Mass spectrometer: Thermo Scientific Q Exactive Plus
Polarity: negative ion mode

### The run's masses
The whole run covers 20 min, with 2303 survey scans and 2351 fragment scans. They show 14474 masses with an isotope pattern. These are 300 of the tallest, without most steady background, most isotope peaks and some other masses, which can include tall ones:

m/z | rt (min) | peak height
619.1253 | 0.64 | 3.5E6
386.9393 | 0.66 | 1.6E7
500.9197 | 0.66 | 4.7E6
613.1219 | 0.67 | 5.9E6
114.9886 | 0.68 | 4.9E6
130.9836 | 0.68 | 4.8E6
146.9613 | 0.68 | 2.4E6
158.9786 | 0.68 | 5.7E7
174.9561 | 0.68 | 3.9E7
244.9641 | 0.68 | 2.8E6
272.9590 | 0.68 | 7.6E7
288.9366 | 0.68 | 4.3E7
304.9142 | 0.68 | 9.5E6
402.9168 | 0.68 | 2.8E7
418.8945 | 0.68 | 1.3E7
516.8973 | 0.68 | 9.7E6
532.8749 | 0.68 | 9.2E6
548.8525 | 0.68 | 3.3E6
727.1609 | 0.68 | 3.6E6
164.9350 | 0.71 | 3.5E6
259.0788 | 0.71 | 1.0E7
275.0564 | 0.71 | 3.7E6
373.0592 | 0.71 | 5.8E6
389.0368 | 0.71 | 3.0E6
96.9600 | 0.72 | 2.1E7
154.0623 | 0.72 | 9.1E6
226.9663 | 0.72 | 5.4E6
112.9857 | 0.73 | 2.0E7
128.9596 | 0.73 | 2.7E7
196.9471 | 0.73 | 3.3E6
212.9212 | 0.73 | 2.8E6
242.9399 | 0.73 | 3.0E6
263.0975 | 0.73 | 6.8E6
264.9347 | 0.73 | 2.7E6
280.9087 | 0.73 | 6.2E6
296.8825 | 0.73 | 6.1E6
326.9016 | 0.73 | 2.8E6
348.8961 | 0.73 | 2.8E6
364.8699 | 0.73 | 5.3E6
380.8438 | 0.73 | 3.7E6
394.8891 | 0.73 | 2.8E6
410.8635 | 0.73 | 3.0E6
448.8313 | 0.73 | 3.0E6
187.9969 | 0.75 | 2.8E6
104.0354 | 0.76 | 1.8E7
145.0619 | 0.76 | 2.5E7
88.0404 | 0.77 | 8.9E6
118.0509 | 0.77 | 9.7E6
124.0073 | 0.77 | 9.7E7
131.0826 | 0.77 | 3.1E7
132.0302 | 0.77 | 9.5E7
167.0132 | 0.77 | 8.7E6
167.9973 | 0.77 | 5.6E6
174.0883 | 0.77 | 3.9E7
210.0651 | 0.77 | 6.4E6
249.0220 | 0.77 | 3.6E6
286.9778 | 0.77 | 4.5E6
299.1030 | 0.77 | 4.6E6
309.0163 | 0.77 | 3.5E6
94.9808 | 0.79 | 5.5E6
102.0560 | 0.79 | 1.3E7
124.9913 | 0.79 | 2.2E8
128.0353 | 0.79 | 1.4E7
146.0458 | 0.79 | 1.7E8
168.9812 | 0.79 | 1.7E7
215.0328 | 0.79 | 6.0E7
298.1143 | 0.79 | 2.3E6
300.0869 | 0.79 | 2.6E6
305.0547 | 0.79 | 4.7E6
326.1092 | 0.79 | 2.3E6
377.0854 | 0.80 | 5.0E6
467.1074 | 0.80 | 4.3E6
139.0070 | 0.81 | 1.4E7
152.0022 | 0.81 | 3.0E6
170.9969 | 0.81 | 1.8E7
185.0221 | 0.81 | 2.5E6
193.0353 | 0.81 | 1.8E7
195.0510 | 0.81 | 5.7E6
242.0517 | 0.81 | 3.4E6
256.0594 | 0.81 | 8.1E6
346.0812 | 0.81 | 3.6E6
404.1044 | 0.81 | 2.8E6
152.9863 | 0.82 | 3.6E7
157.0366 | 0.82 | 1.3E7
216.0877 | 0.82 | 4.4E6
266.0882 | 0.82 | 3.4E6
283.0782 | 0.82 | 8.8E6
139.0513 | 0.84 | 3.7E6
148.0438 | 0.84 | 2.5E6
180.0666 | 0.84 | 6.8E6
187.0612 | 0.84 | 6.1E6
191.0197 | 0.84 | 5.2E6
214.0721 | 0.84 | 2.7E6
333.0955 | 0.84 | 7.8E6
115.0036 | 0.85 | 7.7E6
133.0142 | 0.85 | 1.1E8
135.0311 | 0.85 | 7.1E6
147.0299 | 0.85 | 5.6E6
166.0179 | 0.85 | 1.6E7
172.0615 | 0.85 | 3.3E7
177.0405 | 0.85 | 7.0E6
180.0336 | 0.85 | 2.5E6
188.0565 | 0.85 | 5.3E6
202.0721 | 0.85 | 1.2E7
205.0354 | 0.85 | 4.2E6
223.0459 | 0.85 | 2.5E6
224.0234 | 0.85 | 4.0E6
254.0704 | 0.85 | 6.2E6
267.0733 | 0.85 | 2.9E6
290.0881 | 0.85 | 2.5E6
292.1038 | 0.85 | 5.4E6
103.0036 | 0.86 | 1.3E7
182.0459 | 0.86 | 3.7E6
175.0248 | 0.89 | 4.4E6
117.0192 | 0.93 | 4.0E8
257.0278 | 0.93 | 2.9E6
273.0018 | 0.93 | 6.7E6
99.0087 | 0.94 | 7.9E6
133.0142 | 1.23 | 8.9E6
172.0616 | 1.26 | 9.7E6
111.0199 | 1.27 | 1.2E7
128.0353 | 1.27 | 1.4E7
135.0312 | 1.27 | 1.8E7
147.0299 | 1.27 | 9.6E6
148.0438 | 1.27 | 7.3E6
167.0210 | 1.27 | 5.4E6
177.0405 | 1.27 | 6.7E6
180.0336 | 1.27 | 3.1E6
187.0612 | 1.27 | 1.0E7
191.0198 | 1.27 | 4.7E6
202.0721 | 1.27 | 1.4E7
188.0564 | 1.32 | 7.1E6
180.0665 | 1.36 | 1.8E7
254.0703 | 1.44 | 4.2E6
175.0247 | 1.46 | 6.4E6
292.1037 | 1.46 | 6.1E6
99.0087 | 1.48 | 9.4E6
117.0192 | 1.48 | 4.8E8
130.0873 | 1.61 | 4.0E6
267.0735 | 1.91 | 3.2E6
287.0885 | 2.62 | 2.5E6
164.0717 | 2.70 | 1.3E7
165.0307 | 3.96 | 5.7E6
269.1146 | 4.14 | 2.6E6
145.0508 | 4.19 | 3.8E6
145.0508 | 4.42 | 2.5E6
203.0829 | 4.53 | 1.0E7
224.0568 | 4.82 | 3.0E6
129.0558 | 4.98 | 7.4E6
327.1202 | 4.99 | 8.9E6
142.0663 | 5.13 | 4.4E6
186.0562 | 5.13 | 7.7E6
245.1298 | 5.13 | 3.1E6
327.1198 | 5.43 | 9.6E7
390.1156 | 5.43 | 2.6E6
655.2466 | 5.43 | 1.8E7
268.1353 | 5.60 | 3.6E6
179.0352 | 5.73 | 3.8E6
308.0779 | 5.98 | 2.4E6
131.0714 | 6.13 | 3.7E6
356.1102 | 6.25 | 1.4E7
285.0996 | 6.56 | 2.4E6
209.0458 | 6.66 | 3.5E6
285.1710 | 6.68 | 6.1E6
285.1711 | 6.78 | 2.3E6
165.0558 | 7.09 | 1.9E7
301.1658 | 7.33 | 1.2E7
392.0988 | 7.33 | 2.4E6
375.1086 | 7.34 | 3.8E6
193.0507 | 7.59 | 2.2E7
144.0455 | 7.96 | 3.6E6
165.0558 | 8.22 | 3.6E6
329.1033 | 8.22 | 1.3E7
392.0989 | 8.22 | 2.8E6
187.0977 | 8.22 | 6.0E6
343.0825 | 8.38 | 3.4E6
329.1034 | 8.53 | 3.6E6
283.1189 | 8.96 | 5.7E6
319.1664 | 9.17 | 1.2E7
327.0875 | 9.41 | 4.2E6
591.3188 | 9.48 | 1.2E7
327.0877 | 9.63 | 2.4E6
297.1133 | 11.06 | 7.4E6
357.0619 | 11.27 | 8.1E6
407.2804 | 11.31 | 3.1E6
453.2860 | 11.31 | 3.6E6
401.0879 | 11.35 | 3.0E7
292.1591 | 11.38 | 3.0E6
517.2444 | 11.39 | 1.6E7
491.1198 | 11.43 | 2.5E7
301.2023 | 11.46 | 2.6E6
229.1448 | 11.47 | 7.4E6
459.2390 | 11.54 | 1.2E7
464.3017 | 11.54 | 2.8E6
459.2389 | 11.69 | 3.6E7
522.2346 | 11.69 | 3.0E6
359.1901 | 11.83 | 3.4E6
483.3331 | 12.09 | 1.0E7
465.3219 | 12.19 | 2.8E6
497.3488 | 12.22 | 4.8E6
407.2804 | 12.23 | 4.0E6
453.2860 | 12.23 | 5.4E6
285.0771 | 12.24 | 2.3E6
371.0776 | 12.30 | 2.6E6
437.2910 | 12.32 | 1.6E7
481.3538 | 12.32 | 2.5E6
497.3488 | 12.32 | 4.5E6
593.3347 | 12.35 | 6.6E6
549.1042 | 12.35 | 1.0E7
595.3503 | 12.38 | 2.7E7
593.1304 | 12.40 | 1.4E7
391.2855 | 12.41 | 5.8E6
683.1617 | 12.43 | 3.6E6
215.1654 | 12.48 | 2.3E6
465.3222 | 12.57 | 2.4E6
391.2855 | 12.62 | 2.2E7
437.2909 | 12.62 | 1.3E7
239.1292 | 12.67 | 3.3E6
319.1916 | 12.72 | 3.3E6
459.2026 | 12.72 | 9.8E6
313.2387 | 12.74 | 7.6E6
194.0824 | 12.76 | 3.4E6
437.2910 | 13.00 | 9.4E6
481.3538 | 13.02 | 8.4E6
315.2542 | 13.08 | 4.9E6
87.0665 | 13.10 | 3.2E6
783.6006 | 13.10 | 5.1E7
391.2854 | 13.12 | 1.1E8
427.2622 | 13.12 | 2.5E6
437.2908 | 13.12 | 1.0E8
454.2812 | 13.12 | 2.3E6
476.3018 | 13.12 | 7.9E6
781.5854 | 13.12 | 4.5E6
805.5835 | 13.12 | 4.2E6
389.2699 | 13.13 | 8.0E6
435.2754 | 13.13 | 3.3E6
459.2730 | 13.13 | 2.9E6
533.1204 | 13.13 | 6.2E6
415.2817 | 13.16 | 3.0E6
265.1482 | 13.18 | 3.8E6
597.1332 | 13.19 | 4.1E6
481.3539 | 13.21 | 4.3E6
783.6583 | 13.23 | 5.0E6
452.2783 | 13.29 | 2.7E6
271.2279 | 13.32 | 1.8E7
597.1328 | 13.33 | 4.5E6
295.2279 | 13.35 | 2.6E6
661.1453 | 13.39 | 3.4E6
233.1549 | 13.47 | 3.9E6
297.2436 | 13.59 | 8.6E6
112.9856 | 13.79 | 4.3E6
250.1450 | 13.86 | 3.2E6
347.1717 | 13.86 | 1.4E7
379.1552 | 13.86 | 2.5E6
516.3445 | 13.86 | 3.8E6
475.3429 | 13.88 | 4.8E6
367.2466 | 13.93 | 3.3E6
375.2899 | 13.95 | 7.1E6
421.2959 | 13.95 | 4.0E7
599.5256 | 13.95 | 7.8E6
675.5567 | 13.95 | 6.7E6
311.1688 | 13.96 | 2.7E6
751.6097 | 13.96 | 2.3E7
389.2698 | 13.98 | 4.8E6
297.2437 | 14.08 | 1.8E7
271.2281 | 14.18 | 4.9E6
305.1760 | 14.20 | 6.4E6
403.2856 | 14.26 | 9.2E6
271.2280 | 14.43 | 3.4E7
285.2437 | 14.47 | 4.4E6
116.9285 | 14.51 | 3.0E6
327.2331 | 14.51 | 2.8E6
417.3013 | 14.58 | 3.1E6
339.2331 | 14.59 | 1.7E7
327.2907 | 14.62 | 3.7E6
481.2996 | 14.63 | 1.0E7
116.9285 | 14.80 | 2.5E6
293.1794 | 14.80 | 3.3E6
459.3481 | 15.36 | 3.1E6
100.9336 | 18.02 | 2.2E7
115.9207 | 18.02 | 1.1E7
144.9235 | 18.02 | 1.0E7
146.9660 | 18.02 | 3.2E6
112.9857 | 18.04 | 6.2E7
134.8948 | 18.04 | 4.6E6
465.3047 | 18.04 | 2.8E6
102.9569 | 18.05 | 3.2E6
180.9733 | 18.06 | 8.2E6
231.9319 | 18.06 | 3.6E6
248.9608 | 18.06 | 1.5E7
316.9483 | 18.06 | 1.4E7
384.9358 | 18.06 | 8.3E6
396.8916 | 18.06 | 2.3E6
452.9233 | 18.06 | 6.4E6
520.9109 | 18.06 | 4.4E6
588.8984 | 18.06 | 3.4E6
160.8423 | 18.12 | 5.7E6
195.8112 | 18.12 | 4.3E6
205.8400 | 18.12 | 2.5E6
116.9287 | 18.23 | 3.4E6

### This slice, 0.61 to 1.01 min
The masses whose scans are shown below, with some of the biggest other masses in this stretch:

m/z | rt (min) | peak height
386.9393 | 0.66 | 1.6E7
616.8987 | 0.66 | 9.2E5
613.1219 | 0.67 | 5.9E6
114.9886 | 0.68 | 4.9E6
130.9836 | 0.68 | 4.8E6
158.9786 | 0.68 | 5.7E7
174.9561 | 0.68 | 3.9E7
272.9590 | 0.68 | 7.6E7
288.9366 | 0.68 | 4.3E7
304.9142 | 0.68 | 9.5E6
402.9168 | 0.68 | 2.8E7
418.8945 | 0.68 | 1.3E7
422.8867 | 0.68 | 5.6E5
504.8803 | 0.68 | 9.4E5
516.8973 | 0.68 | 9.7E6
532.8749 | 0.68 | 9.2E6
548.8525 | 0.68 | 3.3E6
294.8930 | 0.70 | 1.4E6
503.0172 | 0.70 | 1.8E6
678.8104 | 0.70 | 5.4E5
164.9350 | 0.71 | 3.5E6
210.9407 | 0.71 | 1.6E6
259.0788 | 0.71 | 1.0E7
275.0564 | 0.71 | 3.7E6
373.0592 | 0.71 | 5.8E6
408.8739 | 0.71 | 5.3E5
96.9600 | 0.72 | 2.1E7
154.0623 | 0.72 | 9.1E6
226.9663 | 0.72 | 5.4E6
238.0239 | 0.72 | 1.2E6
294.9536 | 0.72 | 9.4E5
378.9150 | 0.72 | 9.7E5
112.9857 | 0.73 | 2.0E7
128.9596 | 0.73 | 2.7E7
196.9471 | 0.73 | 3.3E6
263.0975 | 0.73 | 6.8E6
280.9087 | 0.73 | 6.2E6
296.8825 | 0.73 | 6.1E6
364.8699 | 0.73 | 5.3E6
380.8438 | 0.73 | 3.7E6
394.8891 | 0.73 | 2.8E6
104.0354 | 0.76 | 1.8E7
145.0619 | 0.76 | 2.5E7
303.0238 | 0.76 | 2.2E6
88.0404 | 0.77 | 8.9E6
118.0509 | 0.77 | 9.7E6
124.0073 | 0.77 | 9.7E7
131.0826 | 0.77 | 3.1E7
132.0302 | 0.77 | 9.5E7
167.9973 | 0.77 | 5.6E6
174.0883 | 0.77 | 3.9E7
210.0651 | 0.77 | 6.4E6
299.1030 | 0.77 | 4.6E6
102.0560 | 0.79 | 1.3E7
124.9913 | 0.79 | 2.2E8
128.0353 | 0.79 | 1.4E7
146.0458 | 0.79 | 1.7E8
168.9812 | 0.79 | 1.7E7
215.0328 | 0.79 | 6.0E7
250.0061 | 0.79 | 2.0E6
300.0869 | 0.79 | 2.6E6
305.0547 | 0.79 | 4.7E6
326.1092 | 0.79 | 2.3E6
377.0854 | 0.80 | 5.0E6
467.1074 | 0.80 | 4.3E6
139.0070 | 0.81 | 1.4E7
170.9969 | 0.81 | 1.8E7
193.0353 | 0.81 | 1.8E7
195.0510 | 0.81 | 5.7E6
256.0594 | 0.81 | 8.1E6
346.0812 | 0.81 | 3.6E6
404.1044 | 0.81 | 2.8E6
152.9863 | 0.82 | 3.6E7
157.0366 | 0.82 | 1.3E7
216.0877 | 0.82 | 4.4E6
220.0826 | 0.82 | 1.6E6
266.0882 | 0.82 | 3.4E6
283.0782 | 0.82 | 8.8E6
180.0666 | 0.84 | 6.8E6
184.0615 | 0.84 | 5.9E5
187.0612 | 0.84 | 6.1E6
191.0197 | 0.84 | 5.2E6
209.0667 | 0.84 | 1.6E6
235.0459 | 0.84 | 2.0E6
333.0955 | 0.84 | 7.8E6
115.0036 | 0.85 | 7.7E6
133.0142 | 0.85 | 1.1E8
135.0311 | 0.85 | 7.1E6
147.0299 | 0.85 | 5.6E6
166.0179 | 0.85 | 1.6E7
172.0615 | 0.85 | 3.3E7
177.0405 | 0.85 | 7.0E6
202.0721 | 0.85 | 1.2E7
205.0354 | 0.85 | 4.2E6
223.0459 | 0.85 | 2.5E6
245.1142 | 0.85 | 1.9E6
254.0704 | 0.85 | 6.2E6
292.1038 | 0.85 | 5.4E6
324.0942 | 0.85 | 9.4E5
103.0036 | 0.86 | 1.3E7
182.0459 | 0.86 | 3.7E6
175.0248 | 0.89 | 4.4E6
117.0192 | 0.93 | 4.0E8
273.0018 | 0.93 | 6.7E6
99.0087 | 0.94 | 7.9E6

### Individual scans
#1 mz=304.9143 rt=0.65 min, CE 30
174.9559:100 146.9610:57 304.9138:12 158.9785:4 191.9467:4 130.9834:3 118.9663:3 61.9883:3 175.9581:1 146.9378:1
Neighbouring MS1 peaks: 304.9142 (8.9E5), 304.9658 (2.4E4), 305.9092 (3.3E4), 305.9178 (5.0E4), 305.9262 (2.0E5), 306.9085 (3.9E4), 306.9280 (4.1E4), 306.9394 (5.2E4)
Likely inorganic or metal-containing ion.

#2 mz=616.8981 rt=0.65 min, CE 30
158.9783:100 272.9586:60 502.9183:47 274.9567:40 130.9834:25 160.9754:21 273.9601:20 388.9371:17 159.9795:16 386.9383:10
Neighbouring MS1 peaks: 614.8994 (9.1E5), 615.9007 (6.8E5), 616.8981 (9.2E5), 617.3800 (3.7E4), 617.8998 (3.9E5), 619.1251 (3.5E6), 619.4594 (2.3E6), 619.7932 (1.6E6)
Likely inorganic or metal-containing ion.

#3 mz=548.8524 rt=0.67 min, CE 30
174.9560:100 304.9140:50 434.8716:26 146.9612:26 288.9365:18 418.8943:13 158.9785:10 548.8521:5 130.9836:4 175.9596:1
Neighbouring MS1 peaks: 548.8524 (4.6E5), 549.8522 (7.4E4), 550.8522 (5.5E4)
Likely inorganic or metal-containing ion.

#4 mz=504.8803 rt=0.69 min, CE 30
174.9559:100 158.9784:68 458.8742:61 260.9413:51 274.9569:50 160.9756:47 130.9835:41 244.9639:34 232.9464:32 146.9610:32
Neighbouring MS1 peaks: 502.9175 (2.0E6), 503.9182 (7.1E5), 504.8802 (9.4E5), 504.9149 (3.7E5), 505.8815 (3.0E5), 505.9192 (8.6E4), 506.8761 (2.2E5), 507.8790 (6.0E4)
Likely inorganic or metal-containing ion.

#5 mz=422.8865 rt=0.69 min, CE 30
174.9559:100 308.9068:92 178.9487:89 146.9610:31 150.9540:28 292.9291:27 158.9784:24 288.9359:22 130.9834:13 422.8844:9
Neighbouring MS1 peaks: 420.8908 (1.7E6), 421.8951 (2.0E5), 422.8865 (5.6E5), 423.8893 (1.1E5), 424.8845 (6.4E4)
Likely inorganic or metal-containing ion.

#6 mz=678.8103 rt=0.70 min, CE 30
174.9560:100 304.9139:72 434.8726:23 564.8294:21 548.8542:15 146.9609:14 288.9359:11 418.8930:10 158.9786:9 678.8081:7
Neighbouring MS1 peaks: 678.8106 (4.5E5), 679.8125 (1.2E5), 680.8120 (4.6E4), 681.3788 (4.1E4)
Likely inorganic or metal-containing ion.

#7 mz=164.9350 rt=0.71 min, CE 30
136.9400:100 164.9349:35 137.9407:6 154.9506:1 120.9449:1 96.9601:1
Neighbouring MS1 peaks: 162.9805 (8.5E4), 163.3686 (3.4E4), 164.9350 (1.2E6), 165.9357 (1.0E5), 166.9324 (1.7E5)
Likely inorganic or metal-containing ion.

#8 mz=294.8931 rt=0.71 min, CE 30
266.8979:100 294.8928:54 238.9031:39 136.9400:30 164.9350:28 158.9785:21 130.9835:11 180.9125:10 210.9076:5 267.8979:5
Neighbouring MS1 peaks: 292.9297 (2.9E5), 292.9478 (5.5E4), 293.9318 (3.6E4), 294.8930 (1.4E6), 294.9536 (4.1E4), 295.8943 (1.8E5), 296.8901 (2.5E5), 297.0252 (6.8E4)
Likely inorganic or metal-containing ion.

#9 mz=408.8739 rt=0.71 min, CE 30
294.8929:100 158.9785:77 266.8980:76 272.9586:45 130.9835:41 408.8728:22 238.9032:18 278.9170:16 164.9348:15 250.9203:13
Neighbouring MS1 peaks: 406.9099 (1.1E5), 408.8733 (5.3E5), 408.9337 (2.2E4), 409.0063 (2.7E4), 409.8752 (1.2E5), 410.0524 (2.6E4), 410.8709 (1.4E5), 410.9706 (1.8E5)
Likely inorganic or metal-containing ion.

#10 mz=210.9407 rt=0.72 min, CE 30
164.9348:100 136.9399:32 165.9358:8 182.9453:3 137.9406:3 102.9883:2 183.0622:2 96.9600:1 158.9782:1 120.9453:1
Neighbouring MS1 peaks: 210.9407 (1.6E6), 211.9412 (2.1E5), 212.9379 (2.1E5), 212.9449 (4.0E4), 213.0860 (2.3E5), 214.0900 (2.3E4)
Likely inorganic or metal-containing ion.

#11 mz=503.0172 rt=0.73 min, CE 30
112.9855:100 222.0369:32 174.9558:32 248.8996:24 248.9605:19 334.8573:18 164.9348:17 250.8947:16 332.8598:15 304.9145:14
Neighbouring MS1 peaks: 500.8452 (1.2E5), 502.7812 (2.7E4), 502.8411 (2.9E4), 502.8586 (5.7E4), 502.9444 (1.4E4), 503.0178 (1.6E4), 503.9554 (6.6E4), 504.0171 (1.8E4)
Likely inorganic or metal-containing ion. The spectrum may be mixed.

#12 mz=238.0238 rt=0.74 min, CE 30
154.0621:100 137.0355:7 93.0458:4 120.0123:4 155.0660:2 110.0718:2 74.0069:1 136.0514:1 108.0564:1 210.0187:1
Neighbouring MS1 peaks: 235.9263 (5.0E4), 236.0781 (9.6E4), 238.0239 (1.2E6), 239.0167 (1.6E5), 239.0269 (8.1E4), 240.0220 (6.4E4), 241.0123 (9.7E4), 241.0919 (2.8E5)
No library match. Tentative formulas, best first: C6H9ClN3O5-, score 0.08.

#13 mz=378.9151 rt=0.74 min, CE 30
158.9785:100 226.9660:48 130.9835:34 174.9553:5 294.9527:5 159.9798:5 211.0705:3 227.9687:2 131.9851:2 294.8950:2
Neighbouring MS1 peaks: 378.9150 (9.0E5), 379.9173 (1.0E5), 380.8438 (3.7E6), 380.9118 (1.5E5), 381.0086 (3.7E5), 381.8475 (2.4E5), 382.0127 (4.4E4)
Likely inorganic or metal-containing ion.

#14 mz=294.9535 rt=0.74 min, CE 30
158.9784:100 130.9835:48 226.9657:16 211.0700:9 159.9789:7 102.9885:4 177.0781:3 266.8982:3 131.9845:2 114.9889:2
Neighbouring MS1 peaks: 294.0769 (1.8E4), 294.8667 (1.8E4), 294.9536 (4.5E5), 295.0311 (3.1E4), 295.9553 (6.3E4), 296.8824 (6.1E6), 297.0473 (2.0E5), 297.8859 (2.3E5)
Likely inorganic or metal-containing ion.

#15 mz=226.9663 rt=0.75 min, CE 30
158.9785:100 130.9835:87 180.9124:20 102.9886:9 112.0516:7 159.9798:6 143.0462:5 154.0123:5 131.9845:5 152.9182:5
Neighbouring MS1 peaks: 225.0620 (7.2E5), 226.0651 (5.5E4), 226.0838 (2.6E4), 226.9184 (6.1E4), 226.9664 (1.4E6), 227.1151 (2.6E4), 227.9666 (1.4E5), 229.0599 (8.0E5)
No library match. Formula: undetermined.

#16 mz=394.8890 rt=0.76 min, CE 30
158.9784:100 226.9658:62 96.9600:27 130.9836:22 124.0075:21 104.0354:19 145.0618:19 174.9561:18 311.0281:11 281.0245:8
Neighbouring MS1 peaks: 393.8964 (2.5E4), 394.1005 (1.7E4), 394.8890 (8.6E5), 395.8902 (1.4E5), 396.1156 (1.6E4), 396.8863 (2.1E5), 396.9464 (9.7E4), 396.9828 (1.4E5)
Likely inorganic or metal-containing ion. A better scan would help confirm this.

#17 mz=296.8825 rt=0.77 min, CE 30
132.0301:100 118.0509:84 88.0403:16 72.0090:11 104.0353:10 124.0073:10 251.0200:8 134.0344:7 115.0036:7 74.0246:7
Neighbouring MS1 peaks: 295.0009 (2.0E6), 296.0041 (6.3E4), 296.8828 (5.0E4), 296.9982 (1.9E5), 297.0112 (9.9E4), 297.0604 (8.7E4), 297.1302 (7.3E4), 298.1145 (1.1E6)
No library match. Formula: undetermined. The spectrum may be mixed.

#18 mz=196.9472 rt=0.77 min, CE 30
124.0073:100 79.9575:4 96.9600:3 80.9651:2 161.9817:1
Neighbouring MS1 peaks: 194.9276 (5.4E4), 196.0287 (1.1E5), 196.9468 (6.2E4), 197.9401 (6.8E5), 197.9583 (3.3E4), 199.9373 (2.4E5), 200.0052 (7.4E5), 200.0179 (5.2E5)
Reads as salt cluster ion (C3H3O6NaK-). A better scan would help confirm this.

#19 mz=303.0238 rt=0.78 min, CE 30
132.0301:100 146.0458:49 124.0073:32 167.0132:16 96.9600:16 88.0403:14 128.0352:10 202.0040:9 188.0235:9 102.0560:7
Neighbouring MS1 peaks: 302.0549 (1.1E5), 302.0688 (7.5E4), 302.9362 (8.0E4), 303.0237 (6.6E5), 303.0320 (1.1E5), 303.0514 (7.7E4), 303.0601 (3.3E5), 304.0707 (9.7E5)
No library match. Formula: undetermined.

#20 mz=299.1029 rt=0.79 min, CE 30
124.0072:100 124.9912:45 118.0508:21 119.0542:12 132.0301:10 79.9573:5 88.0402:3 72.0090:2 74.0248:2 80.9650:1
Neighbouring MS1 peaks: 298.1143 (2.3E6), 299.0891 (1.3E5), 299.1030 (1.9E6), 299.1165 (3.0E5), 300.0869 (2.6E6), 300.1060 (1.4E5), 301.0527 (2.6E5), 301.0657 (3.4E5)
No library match. Formula: undetermined.

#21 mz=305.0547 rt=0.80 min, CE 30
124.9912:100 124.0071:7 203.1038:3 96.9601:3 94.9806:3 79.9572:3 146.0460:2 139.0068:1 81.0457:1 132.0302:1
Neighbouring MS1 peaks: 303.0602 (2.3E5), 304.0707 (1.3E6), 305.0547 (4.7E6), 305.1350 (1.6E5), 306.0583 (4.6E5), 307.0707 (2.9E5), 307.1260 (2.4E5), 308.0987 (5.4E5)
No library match. Tentative formulas, best first: C10H14N2O7P-, score 0.79. Top candidate: [M-H]- of C10H15N2O7P. Precursor loses C6H12O6 to 124.9912.

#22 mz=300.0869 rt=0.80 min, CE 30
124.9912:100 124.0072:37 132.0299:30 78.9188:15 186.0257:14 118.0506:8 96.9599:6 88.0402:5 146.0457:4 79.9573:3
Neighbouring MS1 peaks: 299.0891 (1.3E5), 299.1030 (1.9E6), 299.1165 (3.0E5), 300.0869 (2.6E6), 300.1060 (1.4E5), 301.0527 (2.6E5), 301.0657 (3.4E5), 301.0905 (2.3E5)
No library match. Tentative formulas, best first: C8H18N3O7S-, score 0.11.

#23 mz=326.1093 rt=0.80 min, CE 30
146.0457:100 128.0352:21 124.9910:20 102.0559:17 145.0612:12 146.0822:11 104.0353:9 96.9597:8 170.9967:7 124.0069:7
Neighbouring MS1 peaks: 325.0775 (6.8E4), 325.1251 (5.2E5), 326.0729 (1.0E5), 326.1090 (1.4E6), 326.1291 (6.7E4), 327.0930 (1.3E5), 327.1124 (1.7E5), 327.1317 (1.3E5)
Tentative composition C11H20NO10-. Another ion of the same compound would help confirm this.
Peak formulas, by exact mass:
  102.0559 C4H8NO2-
  104.0353 C3H6NO3-
  128.0352 C5H6NO3-
  146.0457 C5H8NO4-
  146.0822 C6H12NO3-

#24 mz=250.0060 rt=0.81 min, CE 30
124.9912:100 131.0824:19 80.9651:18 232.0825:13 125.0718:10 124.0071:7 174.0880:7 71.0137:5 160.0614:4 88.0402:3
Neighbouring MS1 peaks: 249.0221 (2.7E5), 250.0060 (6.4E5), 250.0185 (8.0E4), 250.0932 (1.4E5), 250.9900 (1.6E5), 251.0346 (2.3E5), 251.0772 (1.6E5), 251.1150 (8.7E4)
Tentative composition C7H9ClN3O3S-.
Peak formulas, by exact mass:
  71.0137 C3H3O2-
  80.9651 HO3S-
  124.0071 C2H6NO3S-
  124.9912 C5H2ClN2-
  125.0718 C6H9N2O-

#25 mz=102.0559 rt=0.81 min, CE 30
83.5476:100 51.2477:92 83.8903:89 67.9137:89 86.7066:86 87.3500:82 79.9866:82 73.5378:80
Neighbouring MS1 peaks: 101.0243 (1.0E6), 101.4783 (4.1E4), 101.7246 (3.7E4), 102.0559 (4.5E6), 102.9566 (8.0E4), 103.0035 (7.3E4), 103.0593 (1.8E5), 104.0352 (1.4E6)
Tentative composition C4H8NO2-. May be an in-source fragment. Much of the strong signal is not assigned to this ion.

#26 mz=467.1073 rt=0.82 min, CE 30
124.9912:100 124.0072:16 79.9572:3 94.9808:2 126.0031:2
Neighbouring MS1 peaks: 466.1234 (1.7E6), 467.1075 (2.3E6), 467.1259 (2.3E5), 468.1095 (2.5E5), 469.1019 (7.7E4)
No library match. Tentative formulas, best first: C27H19N2O4S-, score 0.55. Top candidate: [M-H]- of C27H20N2O4S. If C27H19N2O4S-: fragment formulas: 124.9912 C2H5O4S-, 124.0072 C2H6NO3S-.

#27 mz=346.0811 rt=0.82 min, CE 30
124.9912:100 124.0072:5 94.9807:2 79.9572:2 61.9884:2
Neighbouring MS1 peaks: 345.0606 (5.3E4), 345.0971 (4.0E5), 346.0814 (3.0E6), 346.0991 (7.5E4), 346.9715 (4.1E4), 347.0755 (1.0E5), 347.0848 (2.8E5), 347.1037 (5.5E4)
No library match. Tentative formulas, best first: C12H17N3O7P-, score 0.75; C10H20NO10S-, score 0.25. Top candidate: [M-H]- of C12H18N3O7P.

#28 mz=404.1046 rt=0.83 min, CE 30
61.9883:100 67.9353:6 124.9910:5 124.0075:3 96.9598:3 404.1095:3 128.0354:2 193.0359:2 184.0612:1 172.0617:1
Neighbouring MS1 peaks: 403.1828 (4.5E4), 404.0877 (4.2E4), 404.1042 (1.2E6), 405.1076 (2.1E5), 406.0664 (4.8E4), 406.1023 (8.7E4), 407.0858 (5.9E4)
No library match. Tentative formulas, best first: C13H26NO9S2-, score 0.09.

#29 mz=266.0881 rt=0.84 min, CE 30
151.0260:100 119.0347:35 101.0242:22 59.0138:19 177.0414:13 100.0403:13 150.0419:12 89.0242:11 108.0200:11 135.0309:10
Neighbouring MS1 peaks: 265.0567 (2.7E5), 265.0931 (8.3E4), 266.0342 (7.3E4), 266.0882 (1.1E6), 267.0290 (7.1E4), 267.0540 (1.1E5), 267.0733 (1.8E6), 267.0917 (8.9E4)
The ion is C9H16NO8-.

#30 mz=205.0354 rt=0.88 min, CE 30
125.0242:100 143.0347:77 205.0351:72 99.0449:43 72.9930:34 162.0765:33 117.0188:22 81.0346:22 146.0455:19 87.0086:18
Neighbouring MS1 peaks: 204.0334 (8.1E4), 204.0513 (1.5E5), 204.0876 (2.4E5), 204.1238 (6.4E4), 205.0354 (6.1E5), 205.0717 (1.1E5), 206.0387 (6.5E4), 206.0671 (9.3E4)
The ion is C7H9O7-.
Peak formulas, by exact mass:
  72.9930 C2HO3-
  81.0346 C5H5O-
  87.0086 C3H3O3-
  99.0449 C5H7O2-
  117.0188 C4H5O4-
  125.0242 C6H5O3-
  143.0347 C6H7O4-
  205.0351 precursor

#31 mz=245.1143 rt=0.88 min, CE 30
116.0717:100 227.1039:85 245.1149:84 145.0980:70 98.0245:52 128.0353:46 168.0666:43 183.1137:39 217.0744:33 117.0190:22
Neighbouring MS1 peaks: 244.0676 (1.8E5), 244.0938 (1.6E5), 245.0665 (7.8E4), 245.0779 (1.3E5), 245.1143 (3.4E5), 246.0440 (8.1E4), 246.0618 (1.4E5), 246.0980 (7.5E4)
C10H17N2O5-; most likely C10H18N2O5 as [M-H]-. No structure assigned. Likely class: Carboxylic acids and derivatives.
Peak formulas, by exact mass:
  98.0245 C4H4NO2-
  116.0717 C5H10NO2-
  117.0190 C4H5O4-
  128.0353 C5H6NO3-
  145.0980 C6H13N2O2-
  168.0666 C8H10NO3-
  183.1137 C9H15N2O2-
  227.1039 C10H15N2O4-
  245.1149 precursor
Chance of each structure for C10H18N2O5 [M-H]-:
  gamma-glutamylvaline, CC(C)C(NC(=O)CCC(N)C(=O)O)C(=O)O, p=0.08
  H-glu-val-oh, CC(C)C(NC(=O)C(N)CCC(=O)O)C(=O)O, p=0.06
  none of these, p=0.86

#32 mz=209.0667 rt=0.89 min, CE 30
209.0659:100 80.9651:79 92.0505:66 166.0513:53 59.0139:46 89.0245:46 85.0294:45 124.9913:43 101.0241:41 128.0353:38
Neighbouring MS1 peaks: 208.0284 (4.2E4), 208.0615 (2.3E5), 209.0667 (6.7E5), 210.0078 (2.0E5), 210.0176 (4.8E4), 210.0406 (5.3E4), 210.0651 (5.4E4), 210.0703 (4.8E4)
The ion is C7H13O7-.

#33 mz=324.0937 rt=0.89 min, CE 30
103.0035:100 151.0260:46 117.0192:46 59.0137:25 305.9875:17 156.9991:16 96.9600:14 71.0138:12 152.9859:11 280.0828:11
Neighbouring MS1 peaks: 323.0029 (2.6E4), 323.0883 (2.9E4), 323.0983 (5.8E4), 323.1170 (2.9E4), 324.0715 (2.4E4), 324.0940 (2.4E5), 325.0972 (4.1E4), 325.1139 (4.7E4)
The ion is C11H18NO10-. A better scan would help confirm this.
Peak formulas, by exact mass:
  59.0137 C2H3O2-
  71.0138 C3H3O2-
  103.0035 C3H3O4-
  117.0192 C4H5O4-

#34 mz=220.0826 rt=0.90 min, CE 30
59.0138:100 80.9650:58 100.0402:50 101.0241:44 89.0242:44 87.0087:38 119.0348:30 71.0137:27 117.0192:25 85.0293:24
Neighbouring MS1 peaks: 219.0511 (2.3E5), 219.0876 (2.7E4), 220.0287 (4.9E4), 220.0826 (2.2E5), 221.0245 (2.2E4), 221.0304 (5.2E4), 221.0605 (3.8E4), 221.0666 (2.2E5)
Elutes with scan 29, and together they fit one molecule, C8H15NO6, as [M+HCOO]- there and [M-H]- here. That would make the ion C8H14NO6-.
Peak formulas, by exact mass:
  59.0138 C2H3O2-
  71.0137 C3H3O2-
  85.0293 C4H5O2-
  87.0087 C3H3O3-
  89.0242 C3H5O3-
  100.0402 C4H6NO2-
  101.0241 C4H5O3-
  117.0192 C4H5O4-
  119.0348 C4H7O4-

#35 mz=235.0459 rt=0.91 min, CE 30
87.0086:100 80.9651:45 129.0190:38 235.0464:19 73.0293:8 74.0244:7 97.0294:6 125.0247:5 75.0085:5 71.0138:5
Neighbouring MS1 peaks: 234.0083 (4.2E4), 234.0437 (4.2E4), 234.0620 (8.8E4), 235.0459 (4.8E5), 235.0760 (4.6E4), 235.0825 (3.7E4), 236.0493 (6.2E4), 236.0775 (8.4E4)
The ion is C8H11O8-.
Peak formulas, by exact mass:
  71.0138 C3H3O2-
  73.0293 C3H5O2-
  75.0085 C2H3O3-
  87.0086 C3H3O3-
  97.0294 C5H5O2-
  125.0247 C6H5O3-
  129.0190 C5H5O4-
  235.0464 precursor

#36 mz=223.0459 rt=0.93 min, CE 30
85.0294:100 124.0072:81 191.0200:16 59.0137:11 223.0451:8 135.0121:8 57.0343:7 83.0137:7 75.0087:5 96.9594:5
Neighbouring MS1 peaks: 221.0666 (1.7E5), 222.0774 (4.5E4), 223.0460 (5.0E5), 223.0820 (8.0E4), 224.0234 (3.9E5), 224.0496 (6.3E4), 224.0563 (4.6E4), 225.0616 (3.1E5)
The ion is C7H11O8-.
Peak formulas, by exact mass:
  57.0343 C3H5O-
  59.0137 C2H3O2-
  75.0087 C2H3O3-
  83.0137 C4H3O2-
  85.0294 C4H5O2-
  191.0200 C6H7O7-
  223.0451 precursor

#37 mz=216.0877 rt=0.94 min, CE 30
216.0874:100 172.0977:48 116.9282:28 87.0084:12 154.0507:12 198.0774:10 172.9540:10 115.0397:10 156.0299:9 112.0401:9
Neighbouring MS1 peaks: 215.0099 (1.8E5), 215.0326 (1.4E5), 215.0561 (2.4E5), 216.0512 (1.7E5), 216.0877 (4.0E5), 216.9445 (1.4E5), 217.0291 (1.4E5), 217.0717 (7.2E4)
The ion is C9H14NO5-.
Peak formulas, by exact mass:
  87.0084 C3H3O3-
  112.0401 C5H6NO2-
  115.0397 C5H7O3-
  154.0507 C7H8NO3-
  156.0299 C6H6NO4-
  172.0977 C8H14NO3-
  198.0774 C9H12NO4-
  216.0874 precursor

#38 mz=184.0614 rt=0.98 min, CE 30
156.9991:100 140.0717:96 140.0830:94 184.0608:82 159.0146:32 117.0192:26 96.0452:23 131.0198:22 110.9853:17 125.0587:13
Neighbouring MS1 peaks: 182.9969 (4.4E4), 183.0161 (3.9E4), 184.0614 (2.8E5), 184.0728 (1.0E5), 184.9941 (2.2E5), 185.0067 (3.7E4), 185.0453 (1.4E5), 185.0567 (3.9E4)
C8H10NO4-; most likely C8H11NO4 as [M-H]-. No structure assigned. Much of the strong signal is not assigned to this ion.

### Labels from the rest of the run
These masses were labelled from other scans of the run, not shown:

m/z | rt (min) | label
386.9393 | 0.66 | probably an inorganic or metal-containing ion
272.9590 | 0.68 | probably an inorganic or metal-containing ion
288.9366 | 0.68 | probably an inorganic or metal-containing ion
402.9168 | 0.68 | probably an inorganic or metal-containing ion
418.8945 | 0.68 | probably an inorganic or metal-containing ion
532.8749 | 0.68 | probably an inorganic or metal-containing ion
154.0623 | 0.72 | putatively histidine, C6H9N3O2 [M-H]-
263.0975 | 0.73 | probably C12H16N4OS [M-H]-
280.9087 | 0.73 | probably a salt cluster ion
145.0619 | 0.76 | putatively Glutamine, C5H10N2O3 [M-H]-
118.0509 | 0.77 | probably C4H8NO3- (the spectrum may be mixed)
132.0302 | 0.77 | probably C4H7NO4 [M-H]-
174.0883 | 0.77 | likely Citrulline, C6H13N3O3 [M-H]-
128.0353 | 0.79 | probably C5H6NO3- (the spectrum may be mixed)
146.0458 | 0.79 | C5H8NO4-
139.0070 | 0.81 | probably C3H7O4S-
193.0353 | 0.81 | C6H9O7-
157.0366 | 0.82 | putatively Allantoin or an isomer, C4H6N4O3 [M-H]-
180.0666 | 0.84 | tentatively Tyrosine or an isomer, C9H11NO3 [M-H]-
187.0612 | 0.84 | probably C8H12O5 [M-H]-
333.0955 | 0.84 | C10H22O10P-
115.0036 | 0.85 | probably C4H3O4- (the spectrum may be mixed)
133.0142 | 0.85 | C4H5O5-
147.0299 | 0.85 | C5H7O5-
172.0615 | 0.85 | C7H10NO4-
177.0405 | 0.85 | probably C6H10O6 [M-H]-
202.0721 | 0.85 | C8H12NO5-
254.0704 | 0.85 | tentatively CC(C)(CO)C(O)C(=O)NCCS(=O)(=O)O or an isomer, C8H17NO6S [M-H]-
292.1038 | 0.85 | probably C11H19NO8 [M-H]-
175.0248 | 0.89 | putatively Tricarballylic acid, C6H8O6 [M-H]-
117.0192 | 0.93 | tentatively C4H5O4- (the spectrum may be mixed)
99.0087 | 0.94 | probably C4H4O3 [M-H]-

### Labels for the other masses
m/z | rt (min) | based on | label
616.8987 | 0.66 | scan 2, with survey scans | probably an isotope peak of 614.8998
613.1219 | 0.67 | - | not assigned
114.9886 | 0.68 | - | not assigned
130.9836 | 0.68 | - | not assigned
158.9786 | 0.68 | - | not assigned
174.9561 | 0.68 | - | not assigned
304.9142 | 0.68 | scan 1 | probably an inorganic or metal-containing ion
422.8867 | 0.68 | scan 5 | probably an inorganic or metal-containing ion
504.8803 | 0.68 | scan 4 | probably an inorganic or metal-containing ion
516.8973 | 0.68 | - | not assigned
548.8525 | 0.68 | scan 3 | probably an inorganic or metal-containing ion
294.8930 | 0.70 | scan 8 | probably an inorganic or metal-containing ion
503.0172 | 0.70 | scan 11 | probably an inorganic or metal-containing ion
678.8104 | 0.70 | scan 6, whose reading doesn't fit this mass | not assigned
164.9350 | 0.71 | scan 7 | probably an inorganic or metal-containing ion
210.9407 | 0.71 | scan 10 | probably an inorganic or metal-containing ion
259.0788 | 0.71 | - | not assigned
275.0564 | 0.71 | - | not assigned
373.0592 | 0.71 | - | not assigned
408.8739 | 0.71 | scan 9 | probably an inorganic or metal-containing ion
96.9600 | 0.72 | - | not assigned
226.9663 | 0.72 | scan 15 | not assigned
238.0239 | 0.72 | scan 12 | not assigned
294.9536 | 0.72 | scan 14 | probably an inorganic or metal-containing ion
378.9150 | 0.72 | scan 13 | probably an inorganic or metal-containing ion
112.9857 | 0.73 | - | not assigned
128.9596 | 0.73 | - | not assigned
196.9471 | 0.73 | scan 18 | probably a salt cluster ion
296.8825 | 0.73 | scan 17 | not assigned
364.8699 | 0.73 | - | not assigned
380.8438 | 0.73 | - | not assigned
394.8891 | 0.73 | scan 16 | probably an inorganic or metal-containing ion
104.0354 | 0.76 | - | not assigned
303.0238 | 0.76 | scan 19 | not assigned
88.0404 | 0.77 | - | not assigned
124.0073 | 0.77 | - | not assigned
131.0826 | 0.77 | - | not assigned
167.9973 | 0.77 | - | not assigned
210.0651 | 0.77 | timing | probably [M+Cl]- of the molecule that gives 174.0883 (likely Citrulline)
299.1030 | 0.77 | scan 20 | not assigned
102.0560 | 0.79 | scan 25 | tentatively C4H8NO2- (the spectrum may be mixed)
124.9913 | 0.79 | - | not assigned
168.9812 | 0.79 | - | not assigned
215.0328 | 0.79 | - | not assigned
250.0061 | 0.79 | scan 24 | tentatively C7H9ClN3O3S-
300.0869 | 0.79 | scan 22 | not assigned
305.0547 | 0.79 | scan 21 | not assigned
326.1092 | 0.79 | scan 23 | tentatively C11H20NO10-
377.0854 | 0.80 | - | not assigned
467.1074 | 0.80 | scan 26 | not assigned
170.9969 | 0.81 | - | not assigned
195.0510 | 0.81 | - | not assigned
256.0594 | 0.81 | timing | probably [M+Cl]- of the molecule that gives 266.0882 (C8H15NO6)
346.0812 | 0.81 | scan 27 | not assigned
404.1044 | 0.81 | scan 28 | not assigned
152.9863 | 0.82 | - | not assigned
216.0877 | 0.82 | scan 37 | C9H14NO5-
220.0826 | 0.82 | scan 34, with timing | probably [M-H]- of the molecule that gives 266.0882 (C8H15NO6)
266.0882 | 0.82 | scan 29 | probably C9H16NO8-, which with 220.0826, 256.0594 and 283.0782 fits [M+HCOO]- of C8H15NO6
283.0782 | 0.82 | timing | probably [M+NO3]- of the molecule that gives 266.0882 (C8H15NO6)
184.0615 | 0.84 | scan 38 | probably C8H11NO4 [M-H]- (the spectrum may be mixed)
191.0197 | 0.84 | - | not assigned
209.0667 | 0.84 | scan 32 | probably C7H13O7-
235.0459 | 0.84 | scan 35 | C8H11O8-
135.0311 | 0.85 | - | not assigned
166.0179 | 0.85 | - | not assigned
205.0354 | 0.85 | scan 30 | C7H9O7-
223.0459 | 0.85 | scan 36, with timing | probably [M+HCOO]- of the molecule that gives 177.0405 (C6H10O6)
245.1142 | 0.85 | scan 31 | probably C10H18N2O5 [M-H]-
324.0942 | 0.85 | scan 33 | probably C11H18NO10-
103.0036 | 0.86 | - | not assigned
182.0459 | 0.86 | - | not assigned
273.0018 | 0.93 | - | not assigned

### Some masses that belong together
- At 0.77 min, 2 masses probably come from one molecule, likely Citrulline (C6H13N3O3): 174.0883 [M-H]- and 210.0651 [M+Cl]-.
- At 0.82 min, 4 masses probably come from one molecule, C8H15NO6: 266.0882 [M+HCOO]-, 220.0826 [M-H]-, 256.0594 [M+Cl]- and 283.0782 [M+NO3]-.
- At 0.85 min, 2 masses probably come from one molecule, C6H10O6: 177.0405 [M-H]- and 223.0459 [M+HCOO]-.